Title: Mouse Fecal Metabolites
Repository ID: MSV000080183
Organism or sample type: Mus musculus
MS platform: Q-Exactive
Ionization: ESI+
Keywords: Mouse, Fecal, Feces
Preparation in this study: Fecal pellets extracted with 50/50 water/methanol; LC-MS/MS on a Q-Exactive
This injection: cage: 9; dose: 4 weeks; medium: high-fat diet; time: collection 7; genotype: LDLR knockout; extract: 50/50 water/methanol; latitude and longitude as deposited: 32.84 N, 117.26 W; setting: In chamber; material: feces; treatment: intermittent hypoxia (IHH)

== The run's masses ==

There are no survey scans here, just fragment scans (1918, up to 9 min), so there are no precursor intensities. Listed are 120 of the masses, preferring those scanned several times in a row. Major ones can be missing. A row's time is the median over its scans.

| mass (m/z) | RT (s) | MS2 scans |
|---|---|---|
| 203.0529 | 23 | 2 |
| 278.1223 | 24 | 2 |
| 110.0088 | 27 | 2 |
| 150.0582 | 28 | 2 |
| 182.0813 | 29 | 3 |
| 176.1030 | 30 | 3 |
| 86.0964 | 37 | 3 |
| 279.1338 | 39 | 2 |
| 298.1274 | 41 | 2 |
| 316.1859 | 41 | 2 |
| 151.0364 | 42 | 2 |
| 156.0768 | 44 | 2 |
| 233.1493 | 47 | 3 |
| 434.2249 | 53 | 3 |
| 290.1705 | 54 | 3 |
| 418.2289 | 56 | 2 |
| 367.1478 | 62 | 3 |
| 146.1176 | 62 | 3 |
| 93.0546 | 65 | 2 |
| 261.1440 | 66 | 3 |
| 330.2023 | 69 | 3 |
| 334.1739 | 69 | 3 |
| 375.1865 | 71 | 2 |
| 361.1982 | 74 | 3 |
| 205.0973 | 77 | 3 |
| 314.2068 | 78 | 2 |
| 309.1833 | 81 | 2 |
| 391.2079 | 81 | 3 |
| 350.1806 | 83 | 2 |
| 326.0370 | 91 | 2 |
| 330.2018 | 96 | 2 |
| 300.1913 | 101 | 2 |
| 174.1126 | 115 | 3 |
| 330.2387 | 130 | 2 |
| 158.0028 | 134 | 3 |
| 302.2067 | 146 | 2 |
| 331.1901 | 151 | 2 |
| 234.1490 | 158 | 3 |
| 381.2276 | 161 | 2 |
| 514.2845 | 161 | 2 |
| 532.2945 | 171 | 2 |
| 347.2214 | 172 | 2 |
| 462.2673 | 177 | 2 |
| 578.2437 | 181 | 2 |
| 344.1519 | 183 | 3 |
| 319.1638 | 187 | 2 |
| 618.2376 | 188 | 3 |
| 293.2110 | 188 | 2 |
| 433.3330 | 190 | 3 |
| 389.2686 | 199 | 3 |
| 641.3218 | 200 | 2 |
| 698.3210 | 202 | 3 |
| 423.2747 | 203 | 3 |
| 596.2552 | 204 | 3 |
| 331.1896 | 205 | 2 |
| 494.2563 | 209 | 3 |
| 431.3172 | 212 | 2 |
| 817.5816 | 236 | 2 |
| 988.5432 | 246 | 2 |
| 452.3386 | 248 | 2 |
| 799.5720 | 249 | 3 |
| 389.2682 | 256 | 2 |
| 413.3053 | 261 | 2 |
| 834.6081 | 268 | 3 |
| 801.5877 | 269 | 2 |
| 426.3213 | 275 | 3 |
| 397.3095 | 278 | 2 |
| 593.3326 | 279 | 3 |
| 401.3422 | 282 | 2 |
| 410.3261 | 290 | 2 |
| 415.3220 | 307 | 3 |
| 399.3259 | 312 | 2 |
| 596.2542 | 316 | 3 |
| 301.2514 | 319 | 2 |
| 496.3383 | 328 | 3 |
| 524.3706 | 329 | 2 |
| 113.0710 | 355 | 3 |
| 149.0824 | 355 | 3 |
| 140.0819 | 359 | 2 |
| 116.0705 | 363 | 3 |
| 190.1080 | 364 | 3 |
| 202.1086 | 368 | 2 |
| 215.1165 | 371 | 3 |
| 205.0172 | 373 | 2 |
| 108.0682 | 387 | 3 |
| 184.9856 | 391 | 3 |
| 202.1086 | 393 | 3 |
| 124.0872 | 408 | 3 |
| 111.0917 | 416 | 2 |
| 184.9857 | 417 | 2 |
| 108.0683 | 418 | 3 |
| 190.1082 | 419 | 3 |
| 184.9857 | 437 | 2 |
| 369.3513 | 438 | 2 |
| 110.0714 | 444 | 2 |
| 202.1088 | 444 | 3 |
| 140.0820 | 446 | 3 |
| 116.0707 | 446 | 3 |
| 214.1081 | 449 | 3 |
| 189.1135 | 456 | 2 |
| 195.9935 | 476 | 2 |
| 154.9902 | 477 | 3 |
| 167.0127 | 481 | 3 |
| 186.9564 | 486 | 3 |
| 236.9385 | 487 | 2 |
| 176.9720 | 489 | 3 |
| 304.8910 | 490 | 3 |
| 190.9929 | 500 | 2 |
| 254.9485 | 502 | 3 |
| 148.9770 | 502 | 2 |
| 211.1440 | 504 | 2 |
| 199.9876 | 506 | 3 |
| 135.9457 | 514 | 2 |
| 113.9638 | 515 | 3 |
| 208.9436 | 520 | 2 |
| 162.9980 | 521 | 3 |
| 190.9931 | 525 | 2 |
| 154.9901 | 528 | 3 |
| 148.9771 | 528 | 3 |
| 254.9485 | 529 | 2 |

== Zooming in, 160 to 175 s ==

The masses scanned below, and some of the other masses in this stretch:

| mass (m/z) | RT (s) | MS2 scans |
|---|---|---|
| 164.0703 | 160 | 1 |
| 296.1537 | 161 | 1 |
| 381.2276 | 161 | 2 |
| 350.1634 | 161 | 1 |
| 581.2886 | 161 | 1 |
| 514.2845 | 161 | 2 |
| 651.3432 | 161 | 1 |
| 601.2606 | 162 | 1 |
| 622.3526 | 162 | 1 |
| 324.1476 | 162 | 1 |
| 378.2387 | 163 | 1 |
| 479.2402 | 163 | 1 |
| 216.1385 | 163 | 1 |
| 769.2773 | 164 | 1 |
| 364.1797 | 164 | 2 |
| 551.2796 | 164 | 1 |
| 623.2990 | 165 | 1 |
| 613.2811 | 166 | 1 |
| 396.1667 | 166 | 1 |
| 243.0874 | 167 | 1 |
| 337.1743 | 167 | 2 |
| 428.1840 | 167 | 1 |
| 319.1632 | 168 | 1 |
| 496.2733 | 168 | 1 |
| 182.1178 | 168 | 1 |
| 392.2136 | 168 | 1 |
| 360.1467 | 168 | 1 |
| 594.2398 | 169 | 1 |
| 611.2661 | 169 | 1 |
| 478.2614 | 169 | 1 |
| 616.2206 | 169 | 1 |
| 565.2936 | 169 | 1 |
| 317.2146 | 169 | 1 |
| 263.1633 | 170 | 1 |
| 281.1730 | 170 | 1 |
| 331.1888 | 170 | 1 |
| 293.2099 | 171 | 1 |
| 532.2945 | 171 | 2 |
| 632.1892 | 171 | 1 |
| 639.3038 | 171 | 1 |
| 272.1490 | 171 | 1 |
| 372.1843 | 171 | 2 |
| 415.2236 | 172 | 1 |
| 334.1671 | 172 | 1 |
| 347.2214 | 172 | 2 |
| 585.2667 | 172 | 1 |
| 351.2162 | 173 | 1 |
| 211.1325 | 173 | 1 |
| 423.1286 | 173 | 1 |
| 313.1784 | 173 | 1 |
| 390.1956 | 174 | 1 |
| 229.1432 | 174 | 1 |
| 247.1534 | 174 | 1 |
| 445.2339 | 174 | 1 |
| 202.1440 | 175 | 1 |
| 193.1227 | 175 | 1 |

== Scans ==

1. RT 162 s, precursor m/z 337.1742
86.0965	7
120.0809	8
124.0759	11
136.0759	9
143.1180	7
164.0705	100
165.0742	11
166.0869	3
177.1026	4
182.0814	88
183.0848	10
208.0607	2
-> Likely formula C17H24N2O5 ([M+H]+, ion C17H25N2O5+). This scan alone may not settle the call.
Peak formulas, by exact mass:
182.0814 C9H12NO3+
164.0705 C9H10NO2+
143.1180 C7H15N2O+
136.0759 C8H10NO+
124.0759 C7H10NO+
120.0809 C8H10N+
86.0965 C5H12N+

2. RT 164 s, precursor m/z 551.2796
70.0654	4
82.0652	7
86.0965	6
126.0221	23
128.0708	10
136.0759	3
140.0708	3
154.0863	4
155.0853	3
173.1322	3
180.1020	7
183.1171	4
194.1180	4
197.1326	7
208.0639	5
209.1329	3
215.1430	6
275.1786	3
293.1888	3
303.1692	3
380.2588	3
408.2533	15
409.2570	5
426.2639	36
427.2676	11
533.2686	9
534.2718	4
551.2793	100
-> Precursor loses H2O to 533.2686. Small ions: 173.1322 C13H17+, 155.0853 C12H11+, 86.0965 C5H12N+, 82.0652 C5H8N+, 70.0654 C4H8N+.

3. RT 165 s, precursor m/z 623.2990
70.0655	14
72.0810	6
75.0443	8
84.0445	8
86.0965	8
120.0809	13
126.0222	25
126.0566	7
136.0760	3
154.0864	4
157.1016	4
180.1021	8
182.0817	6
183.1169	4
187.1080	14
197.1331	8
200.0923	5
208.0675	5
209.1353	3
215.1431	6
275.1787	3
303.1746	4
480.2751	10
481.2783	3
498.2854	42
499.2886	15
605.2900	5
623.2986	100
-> Precursor loses H2O to 605.2900. Small ions: 157.1016 C12H13+, 120.0809 C8H10N+, 86.0965 C5H12N+, 84.0445 C4H6NO+, 75.0443 C3H7O2+, 72.0810 C4H10N+, 70.0655 C4H8N+. Formula candidates: C31H47N2O9S+, score 0.10.

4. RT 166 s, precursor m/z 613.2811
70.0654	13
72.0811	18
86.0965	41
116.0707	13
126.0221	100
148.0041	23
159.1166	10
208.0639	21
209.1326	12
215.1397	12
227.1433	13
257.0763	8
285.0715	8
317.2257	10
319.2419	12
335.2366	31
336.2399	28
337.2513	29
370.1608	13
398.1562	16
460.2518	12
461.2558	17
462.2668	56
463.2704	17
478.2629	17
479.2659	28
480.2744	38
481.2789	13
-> Ion formula probably C26H49N2O10S2+.
Possible structures for C26H45NO10S2 [M+NH4]+ (probability):
3-Sulfocholyltaurine, CC(CCC(=O)NCCS(=O)(=O)O)C1CCC2C3C(O)CC4CC(OS(=O)(=O)O)CCC4(C)C3CC(O)C12C 12%
not listed 88%
Peak formulas, by exact mass:
479.2659 C23H43O8S+
462.2668 C22H40NO9+
227.1433 C16H19O+
215.1397 C10H19N2O3+
208.0639 C7H14NO4S+
159.1166 C12H15+
126.0221 C2H8NO3S+
116.0707 C5H10NO2+
86.0965 C5H12N+
72.0811 C4H10N+
70.0654 C4H8N+

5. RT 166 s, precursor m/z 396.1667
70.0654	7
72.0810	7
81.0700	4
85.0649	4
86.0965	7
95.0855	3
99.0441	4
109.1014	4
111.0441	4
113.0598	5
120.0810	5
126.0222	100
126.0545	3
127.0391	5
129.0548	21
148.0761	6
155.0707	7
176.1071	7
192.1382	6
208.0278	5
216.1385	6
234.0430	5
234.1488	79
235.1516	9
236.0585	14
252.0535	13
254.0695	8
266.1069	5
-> Small ions: 86.0965 C5H12N+, 72.0810 C4H10N+, 70.0654 C4H8N+. Formula candidates: C16H30NO8S+, score 0.28.

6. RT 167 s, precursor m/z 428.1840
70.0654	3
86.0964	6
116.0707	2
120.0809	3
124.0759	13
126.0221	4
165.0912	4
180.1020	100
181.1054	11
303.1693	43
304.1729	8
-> Small ions: 86.0964 C5H12N+. Formula candidates: C19H30N3O6S+, score 0.13.

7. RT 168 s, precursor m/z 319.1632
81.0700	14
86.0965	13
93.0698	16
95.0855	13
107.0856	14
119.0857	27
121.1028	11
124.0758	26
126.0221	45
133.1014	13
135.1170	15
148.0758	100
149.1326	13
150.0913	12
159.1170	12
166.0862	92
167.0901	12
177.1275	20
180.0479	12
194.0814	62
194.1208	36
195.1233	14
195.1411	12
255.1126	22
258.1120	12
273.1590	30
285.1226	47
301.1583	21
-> Ion formula probably C17H23N2O4+. This scan alone may not settle the call.
Peak formulas, by exact mass:
285.1226 C16H17N2O3+
273.1590 C16H21N2O2+ (loss of CH2O2)
258.1120 C15H16NO3+ (loss of C2H7NO)
255.1126 C15H15N2O2+
194.0814 C10H12NO3+
177.1275 C12H17O+
166.0862 C9H12NO2+
159.1170 C12H15+
150.0913 C9H12NO+
149.1326 C11H17+
148.0758 C9H10NO+
135.1170 C10H15+
133.1014 C10H13+
124.0758 C7H10NO+
119.0857 C9H11+
107.0856 C8H11+
95.0855 C7H11+
93.0698 C7H9+
86.0965 C5H12N+
81.0700 C6H9+

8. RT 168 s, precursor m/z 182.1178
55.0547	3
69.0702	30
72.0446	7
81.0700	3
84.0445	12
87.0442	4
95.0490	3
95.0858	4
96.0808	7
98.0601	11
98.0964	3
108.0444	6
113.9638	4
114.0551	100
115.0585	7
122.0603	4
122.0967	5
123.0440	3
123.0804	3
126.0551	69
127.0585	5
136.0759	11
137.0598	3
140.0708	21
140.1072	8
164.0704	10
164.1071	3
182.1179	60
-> Likely formula C10H15NO2 ([M+H]+, ion C10H16NO2+).
Peak formulas, by exact mass:
182.1179 C10H16NO2+ (precursor)
140.1072 C8H14NO+ (loss of C2H2O)
140.0708 C7H10NO2+ (loss of C3H6)
136.0759 C8H10NO+ (loss of C2H6O)
126.0551 C6H8NO2+ (loss of C4H8)
122.0967 C8H12N+ (loss of C2H4O2)
114.0551 C5H8NO2+ (loss of C5H8)
108.0444 C6H6NO+ (loss of C4H10O)
98.0601 C5H8NO+ (loss of C5H8O)
96.0808 C6H10N+ (loss of C4H6O2)
87.0442 C4H7O2+ (loss of C6H9N)
84.0445 C4H6NO+ (loss of C6H10O)
72.0446 C3H6NO+
69.0702 C5H9+

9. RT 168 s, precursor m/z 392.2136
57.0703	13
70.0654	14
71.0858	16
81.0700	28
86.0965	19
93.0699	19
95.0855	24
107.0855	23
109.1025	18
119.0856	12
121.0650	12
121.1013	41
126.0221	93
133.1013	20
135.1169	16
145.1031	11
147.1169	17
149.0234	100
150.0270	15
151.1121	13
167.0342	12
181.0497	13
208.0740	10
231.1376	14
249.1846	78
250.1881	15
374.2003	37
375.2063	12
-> Small ions: 147.1169 C11H15+, 135.1169 C10H15+, 133.1013 C10H13+, 121.1013 C9H13+, 119.0856 C9H11+, 107.0855 C8H11+, 95.0855 C7H11+, 93.0699 C7H9+, 86.0965 C5H12N+, 81.0700 C6H9+, 71.0858 C5H11+, 70.0654 C4H8N+, 57.0703 C4H9+.

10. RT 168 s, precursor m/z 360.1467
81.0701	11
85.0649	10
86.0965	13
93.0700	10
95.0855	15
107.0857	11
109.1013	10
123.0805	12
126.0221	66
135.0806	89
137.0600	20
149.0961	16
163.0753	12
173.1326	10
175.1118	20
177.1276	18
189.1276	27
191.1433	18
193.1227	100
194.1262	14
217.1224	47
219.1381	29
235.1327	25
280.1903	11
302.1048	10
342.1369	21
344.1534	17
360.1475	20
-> Likely formula C16H25NO6S ([M+H]+, ion C16H26NO6S+). This scan alone may not settle the call.
Possible structures for C16H25NO6S [M+H]+ (probability):
COc1cc(CCCCCCC(=O)NCCS(=O)(=O)O)ccc1O (in silico) 16%
not listed 84%
Peak formulas, by exact mass:
360.1475 C16H26NO6S+ (precursor)
342.1369 C16H24NO5S+ (loss of H2O)
302.1048 C13H20NO5S+ (loss of C3H6O)
280.1903 C16H26NO3+ (loss of SO3)
235.1327 C14H19O3+
219.1381 C14H19O2+
217.1224 C14H17O2+
193.1227 C12H17O2+
191.1433 C13H19O+
189.1276 C13H17O+
177.1276 C12H17O+
175.1118 C12H15O+
173.1326 C13H17+
163.0753 C10H11O2+
149.0961 C10H13O+
137.0600 C8H9O2+
135.0806 C9H11O+
126.0221 C2H8NO3S+
123.0805 C8H11O+
109.1013 C8H13+
107.0857 C8H11+
95.0855 C7H11+
93.0700 C7H9+
86.0965 C5H12N+
85.0649 C5H9O+
81.0701 C6H9+

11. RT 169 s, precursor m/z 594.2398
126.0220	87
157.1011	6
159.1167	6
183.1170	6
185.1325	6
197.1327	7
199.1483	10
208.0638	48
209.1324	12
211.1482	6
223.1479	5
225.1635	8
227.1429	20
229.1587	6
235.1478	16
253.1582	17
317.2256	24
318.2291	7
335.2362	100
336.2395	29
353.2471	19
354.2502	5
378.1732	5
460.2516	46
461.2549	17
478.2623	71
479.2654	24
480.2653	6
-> Likely formula C26H43NO10S2 ([M+H]+, ion C26H44NO10S2+).
Possible structures for C26H43NO10S2 [M+H]+ (probability):
CC(CCC(=O)NCCS(=O)(=O)O)C1CCC2C3C(=O)CC4CC(OS(=O)(=O)O)CCC4(C)C3CC(O)C12C (in silico) 4%
CC(CCC(=O)NCCS(=O)(=O)O)C1CCC2C3C(OS(=O)(=O)O)CC4CC(=O)CCC4(C)C3CC(O)C12C (in silico) 3%
CC(CCC(=O)NCCS(=O)(=O)O)C1CCC2C3C(O)CC4CC(=O)CCC4(C)C3CC(OS(=O)(=O)O)C12C (in silico) 3%
not listed 90%
Peak formulas, by exact mass:
353.2471 C24H33O2+
335.2362 C24H31O+
317.2256 C24H29+
253.1582 C18H21O+
235.1478 C18H19+
229.1587 C16H21O+
227.1429 C16H19O+
225.1635 C17H21+
223.1479 C17H19+
211.1482 C16H19+
209.1324 C16H17+
208.0638 C7H14NO4S+
199.1483 C15H19+
197.1327 C15H17+
185.1325 C14H17+
183.1170 C14H15+
159.1167 C12H15+
157.1011 C12H13+
126.0220 C2H8NO3S+

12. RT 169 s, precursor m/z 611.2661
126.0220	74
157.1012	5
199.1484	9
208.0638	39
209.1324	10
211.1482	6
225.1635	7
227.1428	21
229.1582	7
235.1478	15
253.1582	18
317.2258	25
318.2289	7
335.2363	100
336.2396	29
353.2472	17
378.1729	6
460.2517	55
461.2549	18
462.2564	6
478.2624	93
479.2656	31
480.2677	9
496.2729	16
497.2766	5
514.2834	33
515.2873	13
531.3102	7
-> Elutes with scan 11, and the two masses fit one molecule, C26H43NO10S2, as [M+H]+ there and [M+NH4]+ here. So this ion is probably C26H47N2O10S2+.
Peak formulas, by exact mass:
531.3102 C26H47N2O7S+ (loss of SO3)
514.2834 C26H44NO7S+ (loss of H3NO3S)
496.2729 C23H46NO6S2+
378.1729 C16H28NO9+
229.1582 C16H21O+
227.1428 C16H19O+
225.1635 C17H21+
211.1482 C16H19+
208.0638 C7H14NO4S+
199.1484 C15H19+
157.1012 C12H13+
126.0220 C2H8NO3S+

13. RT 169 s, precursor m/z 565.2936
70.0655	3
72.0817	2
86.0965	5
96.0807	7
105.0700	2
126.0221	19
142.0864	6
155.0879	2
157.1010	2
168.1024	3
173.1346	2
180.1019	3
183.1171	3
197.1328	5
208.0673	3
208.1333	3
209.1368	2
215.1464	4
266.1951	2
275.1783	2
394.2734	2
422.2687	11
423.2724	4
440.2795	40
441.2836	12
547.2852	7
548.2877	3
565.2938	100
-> Precursor loses H2O to 547.2852. Small ions: 96.0807 C6H10N+, 86.0965 C5H12N+, 70.0655 C4H8N+. Formula candidates: C29H45N2O7S+, score 0.22.

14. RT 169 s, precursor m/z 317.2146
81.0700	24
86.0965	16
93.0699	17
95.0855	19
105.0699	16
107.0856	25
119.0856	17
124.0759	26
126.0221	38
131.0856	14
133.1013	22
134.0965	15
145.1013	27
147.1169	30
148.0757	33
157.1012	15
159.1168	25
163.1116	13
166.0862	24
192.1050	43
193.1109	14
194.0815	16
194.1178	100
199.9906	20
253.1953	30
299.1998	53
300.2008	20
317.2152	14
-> Small ions: 107.0856 C8H11+, 105.0699 C8H9+, 95.0855 C7H11+, 93.0699 C7H9+, 86.0965 C5H12N+, 81.0700 C6H9+.

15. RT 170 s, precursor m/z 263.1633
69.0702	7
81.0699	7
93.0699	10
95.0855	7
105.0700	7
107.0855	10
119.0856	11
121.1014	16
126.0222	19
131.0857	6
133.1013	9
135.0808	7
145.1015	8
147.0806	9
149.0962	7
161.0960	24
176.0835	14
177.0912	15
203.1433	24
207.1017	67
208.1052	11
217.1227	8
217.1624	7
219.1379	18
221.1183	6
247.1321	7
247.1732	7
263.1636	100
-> Ion formula C16H23O3+; adduct and structure open.
Peak formulas, by exact mass:
263.1636 C16H23O3+ (precursor)
247.1321 C15H19O3+ (loss of CH4)
221.1183 C13H17O3+ (loss of C3H6)
219.1379 C14H19O2+ (loss of C2H4O)
217.1227 C14H17O2+ (loss of C2H6O)
207.1017 C12H15O3+ (loss of C4H8)
203.1433 C14H19O+ (loss of C2H4O2)
177.0912 C11H13O2+ (loss of C5H10O)
161.0960 C11H13O+
149.0962 C10H13O+
147.0806 C10H11O+
145.1015 C11H13+
135.0808 C9H11O+
133.1013 C10H13+
131.0857 C10H11+
121.1014 C9H13+
119.0856 C9H11+
107.0855 C8H11+
105.0700 C8H9+
95.0855 C7H11+
93.0699 C7H9+
81.0699 C6H9+
69.0702 C5H9+

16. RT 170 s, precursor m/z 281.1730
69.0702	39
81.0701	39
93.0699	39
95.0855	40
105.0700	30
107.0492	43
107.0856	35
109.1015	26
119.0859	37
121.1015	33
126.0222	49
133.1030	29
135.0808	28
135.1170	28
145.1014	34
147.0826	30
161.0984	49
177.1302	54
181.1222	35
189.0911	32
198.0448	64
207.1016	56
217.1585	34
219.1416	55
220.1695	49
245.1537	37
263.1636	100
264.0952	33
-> Precursor loses H2O to 263.1636, 2 H2O to 245.1537, CH2O2 + H2O to 217.1585. Small ions: 145.1014 C11H13+, 135.1170 C10H15+, 121.1015 C9H13+, 119.0859 C9H11+, 109.1015 C8H13+, 107.0856 C8H11+, 105.0700 C8H9+, 95.0855 C7H11+, 93.0699 C7H9+, 81.0701 C6H9+, 69.0702 C5H9+.

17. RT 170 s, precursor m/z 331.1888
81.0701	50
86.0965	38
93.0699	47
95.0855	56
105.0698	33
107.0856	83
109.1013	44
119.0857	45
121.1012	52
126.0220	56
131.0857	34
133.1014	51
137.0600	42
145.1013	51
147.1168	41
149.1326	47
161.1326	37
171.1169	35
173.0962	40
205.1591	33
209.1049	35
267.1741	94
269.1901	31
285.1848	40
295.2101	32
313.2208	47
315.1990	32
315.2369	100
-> Precursor loses CH2O2 to 285.1848, CH2O2 + H2O to 267.1741. Small ions: 171.1169 C13H15+, 161.1326 C12H17+, 149.1326 C11H17+, 147.1168 C11H15+, 145.1013 C11H13+, 133.1014 C10H13+, 131.0857 C10H11+, 121.1012 C9H13+, 119.0857 C9H11+, 109.1013 C8H13+, 107.0856 C8H11+, 105.0698 C8H9+, 95.0855 C7H11+, 93.0699 C7H9+, 86.0965 C5H12N+, 81.0701 C6H9+.

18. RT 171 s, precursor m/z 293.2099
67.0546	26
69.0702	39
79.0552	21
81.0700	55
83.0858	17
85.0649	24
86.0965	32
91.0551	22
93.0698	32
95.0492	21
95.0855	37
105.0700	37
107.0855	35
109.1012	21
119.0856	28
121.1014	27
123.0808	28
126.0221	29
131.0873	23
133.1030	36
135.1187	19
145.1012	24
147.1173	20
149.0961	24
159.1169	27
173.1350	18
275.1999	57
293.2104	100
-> Lipid FA 18:2;O3 (C18H32O5, [M+H-2H2O]+), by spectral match. Only the carbons, unsaturation and extra oxygens of the chain are known.
Peak formulas, by exact mass:
293.2104 C18H29O3+ (precursor)
275.1999 C18H27O2+ (loss of H2O)
159.1169 C12H15+
149.0961 C10H13O+
147.1173 C11H15+
145.1012 C11H13+
123.0808 C8H11O+
121.1014 C9H13+
119.0856 C9H11+
109.1012 C8H13+
107.0855 C8H11+
105.0700 C8H9+
95.0855 C7H11+
95.0492 C6H7O+
93.0698 C7H9+
91.0551 C7H7+
83.0858 C6H11+
81.0700 C6H9+
79.0552 C6H7+
69.0702 C5H9+
67.0546 C5H7+

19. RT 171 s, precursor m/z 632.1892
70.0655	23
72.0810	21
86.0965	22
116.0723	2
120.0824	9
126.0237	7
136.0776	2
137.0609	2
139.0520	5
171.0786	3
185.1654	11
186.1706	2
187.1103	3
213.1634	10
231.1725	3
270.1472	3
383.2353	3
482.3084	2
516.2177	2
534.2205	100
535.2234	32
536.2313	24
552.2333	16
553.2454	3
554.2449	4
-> Precursor loses SO3 to 552.2333. Small ions: 86.0965 C5H12N+, 72.0810 C4H10N+, 70.0655 C4H8N+.

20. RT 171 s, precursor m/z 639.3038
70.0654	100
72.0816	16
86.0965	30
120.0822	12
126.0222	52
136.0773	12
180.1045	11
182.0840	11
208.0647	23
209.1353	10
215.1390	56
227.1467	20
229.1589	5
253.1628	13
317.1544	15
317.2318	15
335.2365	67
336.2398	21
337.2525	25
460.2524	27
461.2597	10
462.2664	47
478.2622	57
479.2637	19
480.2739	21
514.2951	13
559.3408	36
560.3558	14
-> Small ions: 86.0965 C5H12N+, 72.0816 C4H10N+, 70.0654 C4H8N+.

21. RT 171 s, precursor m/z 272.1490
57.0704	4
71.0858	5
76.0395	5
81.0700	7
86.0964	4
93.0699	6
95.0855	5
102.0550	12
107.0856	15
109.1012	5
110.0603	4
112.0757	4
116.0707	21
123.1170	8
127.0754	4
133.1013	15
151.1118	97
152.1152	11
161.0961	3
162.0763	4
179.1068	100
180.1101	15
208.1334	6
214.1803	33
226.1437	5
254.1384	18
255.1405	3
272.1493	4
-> Likely formula C13H21NO5 ([M+H]+, ion C13H22NO5+). Class: Carboxylic acids and derivatives.
Peak formulas, by exact mass:
272.1493 C13H22NO5+ (precursor)
254.1384 C13H20NO4+ (loss of H2O)
226.1437 C12H20NO3+ (loss of CH2O2)
208.1334 C12H18NO2+ (loss of CH2O2 + H2O)
179.1068 C11H15O2+ (loss of C2H7NO3)
151.1118 C10H15O+
133.1013 C10H13+
127.0754 C7H11O2+
123.1170 C9H15+
116.0707 C5H10NO2+
112.0757 C6H10NO+
110.0603 C6H8NO+
109.1012 C8H13+
107.0856 C8H11+
102.0550 C4H8NO2+
95.0855 C7H11+
93.0699 C7H9+
86.0964 C5H12N+
81.0700 C6H9+
76.0395 C2H6NO2+
71.0858 C5H11+
57.0704 C4H9+

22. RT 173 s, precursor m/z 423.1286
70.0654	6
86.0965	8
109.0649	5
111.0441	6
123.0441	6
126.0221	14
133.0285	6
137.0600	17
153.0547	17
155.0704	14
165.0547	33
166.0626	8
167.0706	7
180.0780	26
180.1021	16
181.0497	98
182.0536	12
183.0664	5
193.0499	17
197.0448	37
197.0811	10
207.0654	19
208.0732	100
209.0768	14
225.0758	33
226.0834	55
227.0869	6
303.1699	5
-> Likely formula C20H22O10 ([M+H]+, ion C20H23O10+).
Possible structures for C20H22O10 [M+H]+ (probability):
COc1cc(C(=O)C(CO)Oc2c(OC)cc(C(=O)O)cc2OC)cc(OC)c1O 47%
not listed 53%
Peak formulas, by exact mass:
225.0758 C11H13O5+
207.0654 C11H11O4+
197.0811 C10H13O4+
197.0448 C9H9O5+
193.0499 C10H9O4+
183.0664 C9H11O4+
181.0497 C9H9O4+
167.0706 C9H11O3+
165.0547 C9H9O3+
155.0704 C8H11O3+
153.0547 C8H9O3+
137.0600 C8H9O2+
133.0285 C8H5O2+
123.0441 C7H7O2+
111.0441 C6H7O2+
109.0649 C7H9O+

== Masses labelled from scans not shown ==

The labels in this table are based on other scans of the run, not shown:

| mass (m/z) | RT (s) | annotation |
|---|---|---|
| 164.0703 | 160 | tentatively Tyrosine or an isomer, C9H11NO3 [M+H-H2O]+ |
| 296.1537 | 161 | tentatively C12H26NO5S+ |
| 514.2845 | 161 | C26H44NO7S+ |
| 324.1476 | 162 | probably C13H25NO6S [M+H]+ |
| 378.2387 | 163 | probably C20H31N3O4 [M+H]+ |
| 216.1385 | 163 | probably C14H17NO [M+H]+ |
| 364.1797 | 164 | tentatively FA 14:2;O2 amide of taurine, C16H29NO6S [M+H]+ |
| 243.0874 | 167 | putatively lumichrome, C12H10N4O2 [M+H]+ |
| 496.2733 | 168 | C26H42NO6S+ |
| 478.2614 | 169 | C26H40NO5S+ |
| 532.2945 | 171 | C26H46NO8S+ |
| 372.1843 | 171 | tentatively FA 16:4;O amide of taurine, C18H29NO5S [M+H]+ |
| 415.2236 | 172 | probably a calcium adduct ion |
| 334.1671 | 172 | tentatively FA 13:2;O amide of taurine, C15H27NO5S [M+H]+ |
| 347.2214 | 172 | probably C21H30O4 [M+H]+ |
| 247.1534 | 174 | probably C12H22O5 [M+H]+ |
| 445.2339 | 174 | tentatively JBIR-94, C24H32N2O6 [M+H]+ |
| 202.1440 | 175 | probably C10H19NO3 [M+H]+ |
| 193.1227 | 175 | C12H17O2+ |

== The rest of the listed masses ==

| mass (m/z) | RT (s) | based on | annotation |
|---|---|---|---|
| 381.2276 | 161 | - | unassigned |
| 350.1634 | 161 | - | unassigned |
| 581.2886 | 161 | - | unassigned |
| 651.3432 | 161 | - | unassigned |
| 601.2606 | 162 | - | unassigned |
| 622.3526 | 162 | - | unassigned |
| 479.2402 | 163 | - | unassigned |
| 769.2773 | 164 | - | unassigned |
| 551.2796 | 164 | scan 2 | unassigned |
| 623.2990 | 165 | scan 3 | unassigned |
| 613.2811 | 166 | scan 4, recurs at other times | tentatively C26H49N2O10S2+ (perhaps background, or a peak's tail) |
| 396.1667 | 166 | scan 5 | unassigned |
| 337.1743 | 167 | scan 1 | probably C17H24N2O5 [M+H]+ |
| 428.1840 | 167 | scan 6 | unassigned |
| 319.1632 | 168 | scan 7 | tentatively C17H23N2O4+ |
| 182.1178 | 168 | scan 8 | probably C10H15NO2 [M+H]+ |
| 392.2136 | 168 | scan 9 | unassigned |
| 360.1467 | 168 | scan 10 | probably C16H25NO6S [M+H]+ |
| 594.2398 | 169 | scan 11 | probably C26H43NO10S2 [M+H]+ |
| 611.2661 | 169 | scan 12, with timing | probably [M+NH4]+ of the molecule that gives 594.2398 (C26H43NO10S2) |
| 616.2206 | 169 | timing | probably [M+Na]+ of the molecule that gives 594.2398 (C26H43NO10S2) |
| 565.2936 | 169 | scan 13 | unassigned |
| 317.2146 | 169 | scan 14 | unassigned |
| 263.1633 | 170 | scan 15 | C16H23O3+ |
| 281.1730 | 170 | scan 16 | unassigned |
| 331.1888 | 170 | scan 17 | unassigned |
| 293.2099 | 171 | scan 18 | putatively FA 18:2;O3, C18H32O5 [M+H-2H2O]+ |
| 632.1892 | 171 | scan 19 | unassigned |
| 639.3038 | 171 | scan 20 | unassigned |
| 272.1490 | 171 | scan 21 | probably C13H21NO5 [M+H]+ |
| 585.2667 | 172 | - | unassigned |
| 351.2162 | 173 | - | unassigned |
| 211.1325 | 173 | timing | probably [M+H-2H2O]+ of the molecule that gives 247.1534 (C12H22O5) |
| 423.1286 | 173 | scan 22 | probably C20H22O10 [M+H]+ |
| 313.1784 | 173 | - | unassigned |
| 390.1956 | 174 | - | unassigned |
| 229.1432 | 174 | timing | probably [M+H-H2O]+ of the molecule that gives 247.1534 (C12H22O5) |

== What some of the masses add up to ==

- At 169 s, 3 masses probably come from one molecule, C26H43NO10S2: 594.2398 [M+H]+, 616.2206 [M+Na]+ and 611.2661 [M+NH4]+.
- At 174 s, 3 masses probably come from one molecule, C12H22O5: 247.1534 [M+H]+, 229.1432 [M+H-H2O]+ and 211.1325 [M+H-2H2O]+.